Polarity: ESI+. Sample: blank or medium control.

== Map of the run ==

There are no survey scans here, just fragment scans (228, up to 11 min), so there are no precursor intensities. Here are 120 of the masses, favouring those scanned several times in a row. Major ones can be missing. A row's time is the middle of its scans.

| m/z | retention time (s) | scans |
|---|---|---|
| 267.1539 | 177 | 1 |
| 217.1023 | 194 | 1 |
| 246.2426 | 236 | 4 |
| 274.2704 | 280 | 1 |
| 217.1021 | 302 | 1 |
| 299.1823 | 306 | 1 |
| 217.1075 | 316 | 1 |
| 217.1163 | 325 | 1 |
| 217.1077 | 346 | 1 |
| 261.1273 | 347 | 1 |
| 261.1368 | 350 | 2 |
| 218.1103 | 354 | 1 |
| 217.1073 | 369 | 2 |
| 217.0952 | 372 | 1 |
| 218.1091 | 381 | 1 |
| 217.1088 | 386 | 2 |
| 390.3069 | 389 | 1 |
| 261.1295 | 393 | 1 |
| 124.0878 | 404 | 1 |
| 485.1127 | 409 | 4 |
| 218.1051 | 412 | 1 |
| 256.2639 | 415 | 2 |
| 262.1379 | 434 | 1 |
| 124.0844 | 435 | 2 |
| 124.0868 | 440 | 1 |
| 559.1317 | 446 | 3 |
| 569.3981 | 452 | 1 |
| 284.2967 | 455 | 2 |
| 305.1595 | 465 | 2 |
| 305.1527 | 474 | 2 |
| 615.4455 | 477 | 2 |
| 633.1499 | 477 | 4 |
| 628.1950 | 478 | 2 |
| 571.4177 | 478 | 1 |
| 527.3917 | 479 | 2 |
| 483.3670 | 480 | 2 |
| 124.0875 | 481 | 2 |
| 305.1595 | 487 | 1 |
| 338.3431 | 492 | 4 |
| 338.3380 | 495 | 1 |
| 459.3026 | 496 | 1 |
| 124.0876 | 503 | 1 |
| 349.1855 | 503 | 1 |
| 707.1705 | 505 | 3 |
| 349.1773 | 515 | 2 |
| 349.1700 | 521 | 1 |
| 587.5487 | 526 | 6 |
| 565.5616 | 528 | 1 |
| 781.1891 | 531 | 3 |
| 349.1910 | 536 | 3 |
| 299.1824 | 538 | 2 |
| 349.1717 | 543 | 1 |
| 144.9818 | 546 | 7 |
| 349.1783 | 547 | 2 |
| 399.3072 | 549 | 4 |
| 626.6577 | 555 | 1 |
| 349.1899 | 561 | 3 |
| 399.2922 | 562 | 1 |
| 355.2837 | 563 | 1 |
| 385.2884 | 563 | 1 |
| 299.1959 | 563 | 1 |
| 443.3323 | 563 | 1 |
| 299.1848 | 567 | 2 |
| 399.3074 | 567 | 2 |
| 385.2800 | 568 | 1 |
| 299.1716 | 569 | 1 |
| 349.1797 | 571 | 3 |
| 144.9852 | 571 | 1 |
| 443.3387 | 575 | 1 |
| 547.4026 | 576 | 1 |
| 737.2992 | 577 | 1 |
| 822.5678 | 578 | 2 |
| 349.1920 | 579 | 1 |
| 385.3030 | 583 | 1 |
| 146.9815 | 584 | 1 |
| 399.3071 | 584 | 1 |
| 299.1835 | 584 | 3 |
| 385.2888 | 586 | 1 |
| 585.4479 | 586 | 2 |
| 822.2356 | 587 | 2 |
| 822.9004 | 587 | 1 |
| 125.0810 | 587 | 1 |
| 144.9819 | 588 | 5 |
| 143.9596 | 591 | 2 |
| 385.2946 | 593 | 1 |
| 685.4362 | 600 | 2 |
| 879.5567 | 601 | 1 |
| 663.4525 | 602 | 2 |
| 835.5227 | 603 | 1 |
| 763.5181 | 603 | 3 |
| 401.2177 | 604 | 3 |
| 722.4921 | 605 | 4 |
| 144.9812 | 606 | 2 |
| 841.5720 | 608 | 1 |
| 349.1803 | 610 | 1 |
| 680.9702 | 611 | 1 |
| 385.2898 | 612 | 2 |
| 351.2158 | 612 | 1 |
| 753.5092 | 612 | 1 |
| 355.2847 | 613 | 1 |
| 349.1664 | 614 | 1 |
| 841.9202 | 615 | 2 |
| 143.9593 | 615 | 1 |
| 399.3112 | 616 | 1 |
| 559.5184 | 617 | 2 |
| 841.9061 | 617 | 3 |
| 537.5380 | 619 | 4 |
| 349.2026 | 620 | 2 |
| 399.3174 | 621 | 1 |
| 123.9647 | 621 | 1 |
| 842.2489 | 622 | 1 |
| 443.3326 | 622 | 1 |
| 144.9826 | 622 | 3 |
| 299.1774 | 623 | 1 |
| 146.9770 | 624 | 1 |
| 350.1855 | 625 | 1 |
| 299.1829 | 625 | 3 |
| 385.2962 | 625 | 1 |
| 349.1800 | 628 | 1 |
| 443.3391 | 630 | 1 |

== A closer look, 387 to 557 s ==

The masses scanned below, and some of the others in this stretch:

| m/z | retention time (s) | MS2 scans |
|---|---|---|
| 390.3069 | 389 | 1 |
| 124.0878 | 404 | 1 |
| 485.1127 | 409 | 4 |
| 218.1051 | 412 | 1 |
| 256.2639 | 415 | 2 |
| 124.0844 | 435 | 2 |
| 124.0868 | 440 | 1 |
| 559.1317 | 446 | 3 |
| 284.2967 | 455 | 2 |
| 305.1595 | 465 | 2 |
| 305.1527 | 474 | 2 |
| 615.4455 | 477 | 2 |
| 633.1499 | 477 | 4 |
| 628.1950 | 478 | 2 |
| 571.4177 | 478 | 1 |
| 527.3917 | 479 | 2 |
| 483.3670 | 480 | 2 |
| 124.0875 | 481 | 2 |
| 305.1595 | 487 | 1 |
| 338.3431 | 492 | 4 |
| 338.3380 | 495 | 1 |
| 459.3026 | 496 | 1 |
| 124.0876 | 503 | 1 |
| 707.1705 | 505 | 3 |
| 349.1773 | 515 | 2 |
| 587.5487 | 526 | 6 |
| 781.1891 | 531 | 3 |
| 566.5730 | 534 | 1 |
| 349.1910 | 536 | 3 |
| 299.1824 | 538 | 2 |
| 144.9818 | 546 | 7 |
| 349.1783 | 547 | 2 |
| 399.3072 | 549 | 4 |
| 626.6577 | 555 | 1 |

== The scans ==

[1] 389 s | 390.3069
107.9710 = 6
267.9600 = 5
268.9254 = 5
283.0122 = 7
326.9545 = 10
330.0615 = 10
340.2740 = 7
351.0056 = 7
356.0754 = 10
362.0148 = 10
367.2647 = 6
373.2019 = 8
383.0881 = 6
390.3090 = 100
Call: Ion formula probably C21H41N3NaO2+. Another ion of the same compound would help confirm this.

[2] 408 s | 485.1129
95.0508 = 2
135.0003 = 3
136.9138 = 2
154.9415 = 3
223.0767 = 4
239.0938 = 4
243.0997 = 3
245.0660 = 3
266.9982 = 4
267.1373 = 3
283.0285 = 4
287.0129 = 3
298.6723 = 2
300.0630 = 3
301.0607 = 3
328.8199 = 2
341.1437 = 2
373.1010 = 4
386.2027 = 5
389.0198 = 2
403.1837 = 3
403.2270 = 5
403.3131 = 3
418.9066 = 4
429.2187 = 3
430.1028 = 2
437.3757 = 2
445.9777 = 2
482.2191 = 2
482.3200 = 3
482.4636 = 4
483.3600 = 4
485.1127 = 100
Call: Ion formula probably C23H21F3N2NaO3S+. Another ion of the same compound would help confirm this.

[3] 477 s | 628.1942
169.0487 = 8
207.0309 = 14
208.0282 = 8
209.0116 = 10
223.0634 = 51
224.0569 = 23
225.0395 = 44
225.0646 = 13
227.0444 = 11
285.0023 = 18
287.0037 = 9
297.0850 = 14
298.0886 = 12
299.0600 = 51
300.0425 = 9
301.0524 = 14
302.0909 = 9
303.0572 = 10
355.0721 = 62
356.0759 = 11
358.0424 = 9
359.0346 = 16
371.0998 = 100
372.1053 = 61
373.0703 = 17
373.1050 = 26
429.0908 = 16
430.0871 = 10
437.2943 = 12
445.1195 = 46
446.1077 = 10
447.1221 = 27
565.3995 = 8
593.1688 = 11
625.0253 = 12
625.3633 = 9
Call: Likely siloxane background ion. A better scan would help confirm this.

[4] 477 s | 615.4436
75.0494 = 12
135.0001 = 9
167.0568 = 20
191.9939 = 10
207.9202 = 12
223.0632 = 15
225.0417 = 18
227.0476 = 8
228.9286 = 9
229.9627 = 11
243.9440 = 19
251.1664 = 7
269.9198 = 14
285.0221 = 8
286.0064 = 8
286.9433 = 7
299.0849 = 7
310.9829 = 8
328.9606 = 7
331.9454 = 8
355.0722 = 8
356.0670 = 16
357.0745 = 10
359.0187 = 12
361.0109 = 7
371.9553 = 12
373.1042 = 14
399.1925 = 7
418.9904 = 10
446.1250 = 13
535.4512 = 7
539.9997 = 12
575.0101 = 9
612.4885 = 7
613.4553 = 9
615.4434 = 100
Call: Ion formula C32H64NaO9+; adduct and structure open. Another ion of the same compound would help confirm this. Much of the strong signal is not assigned to this ion.

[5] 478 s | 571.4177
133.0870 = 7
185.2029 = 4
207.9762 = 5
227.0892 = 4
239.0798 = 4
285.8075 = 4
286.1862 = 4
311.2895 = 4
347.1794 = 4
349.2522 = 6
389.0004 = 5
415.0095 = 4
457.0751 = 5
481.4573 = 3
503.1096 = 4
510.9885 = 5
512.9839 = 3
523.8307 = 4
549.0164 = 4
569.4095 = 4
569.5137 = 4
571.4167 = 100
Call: Ion formula C30H60NaO8+; adduct and structure open. Another ion of the same compound would help confirm this.

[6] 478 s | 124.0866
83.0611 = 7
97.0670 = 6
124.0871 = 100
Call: Ion formula C6H10N3+; adduct and structure open. A better scan would help confirm this.

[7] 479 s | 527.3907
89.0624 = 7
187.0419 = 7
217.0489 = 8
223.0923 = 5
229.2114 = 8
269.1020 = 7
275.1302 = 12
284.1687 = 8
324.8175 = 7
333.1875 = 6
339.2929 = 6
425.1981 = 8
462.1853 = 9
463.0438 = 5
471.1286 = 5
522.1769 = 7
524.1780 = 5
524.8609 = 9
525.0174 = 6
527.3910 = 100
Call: Ion formula probably C28H56NaO7+. Another ion of the same compound would help confirm this.

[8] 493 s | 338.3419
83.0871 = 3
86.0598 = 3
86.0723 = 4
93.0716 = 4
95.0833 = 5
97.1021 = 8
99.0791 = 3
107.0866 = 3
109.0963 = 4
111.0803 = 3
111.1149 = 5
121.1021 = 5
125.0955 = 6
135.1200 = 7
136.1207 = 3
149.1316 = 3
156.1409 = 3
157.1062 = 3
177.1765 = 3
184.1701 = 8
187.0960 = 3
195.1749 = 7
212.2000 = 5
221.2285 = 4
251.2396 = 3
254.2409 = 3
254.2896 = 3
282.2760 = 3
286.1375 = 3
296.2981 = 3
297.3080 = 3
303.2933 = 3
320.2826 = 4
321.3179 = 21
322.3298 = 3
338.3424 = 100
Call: Ion formula C22H44NO+; adduct and structure open.

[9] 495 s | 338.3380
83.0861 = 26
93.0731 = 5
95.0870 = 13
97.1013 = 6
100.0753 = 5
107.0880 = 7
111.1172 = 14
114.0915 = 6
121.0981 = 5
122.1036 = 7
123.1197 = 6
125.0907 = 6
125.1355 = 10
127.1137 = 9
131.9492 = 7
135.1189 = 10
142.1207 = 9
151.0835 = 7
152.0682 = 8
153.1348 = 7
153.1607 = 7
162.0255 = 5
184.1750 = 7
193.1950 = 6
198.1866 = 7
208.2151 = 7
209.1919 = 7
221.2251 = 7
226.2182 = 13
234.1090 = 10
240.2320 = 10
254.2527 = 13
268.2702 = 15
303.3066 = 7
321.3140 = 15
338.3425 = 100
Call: No confident formula. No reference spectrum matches.

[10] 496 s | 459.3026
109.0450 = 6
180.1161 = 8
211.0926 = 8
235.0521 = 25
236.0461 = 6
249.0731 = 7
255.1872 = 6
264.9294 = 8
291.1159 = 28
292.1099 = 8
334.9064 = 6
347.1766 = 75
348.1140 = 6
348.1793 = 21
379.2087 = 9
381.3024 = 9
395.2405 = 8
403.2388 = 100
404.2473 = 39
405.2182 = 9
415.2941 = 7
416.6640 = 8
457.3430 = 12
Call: Mass differences fit C4H8 to 403.2388. Ion formula probably C28H44O3P+. A better scan would help confirm this.

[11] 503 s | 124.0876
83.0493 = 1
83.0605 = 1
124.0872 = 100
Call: Ion formula probably C6H10N3+. A better scan would help confirm this.

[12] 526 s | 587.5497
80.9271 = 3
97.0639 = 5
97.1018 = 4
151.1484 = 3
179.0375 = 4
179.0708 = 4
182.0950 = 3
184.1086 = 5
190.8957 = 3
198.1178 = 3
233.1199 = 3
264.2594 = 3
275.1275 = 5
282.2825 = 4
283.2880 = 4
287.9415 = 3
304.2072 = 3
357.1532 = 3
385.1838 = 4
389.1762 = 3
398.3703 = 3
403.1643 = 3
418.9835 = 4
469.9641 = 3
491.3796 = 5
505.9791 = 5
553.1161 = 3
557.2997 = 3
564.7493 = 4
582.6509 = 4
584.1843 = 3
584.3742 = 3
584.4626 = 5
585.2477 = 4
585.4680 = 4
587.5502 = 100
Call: Ion formula probably C36H72N2NaO2+. Another ion of the same compound would help confirm this.

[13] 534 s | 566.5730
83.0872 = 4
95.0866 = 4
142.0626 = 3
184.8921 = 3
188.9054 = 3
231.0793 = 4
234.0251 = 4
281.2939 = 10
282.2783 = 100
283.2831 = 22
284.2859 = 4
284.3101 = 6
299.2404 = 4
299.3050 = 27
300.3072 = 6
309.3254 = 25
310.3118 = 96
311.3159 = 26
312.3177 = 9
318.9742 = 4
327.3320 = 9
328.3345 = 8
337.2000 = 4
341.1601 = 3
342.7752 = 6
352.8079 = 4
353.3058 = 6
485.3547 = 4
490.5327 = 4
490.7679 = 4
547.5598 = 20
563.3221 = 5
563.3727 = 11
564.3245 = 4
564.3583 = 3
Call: Ion formula probably C36H73N2O2+. The selected precursor is its M+1 isotope peak.

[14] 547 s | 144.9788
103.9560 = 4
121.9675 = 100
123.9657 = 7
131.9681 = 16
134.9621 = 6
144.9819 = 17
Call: Likely inorganic or metal-containing ion. A better scan would help confirm this.

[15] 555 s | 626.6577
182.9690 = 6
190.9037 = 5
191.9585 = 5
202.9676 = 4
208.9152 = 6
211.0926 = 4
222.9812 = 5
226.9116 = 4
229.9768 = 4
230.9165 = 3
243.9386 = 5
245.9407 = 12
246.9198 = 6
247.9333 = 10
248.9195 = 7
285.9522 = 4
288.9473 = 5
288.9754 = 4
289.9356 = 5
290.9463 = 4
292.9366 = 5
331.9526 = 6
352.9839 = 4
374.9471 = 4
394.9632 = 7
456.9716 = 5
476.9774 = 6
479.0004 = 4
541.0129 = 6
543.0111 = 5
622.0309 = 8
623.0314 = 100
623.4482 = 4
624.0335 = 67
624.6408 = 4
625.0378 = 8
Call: Likely inorganic or metal-containing ion.

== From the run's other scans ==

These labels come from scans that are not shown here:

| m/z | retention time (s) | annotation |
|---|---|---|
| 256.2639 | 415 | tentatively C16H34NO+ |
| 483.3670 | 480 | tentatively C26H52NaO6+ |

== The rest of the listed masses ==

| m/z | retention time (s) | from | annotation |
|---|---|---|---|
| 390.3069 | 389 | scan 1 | tentatively C21H41N3NaO2+ |
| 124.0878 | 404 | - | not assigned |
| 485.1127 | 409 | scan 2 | tentatively C23H21F3N2NaO3S+ |
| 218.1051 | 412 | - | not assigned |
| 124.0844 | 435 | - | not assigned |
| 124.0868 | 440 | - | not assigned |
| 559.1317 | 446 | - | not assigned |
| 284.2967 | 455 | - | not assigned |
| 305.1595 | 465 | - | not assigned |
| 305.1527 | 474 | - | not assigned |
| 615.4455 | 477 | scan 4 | probably C32H64NaO9+ (the spectrum may be mixed) |
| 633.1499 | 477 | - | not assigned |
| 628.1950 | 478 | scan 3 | probably a siloxane background ion |
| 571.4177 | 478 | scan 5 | probably C30H60NaO8+ |
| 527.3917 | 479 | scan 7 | tentatively C28H56NaO7+ |
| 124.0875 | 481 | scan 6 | probably C6H10N3+ |
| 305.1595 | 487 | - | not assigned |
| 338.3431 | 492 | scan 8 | probably C22H44NO+ |
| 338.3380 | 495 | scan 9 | not assigned |
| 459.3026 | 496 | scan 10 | tentatively C28H44O3P+ |
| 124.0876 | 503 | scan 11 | tentatively C6H10N3+ |
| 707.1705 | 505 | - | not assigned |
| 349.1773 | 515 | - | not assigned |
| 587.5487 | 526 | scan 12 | tentatively C36H72N2NaO2+ |
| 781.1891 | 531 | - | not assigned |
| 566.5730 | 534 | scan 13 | perhaps an isotope peak of C36H73N2O2+ |
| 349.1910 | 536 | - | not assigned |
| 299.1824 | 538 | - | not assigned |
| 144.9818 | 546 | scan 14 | probably an inorganic or metal-containing ion |
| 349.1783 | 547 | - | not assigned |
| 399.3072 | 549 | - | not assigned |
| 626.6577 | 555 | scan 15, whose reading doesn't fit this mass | not assigned |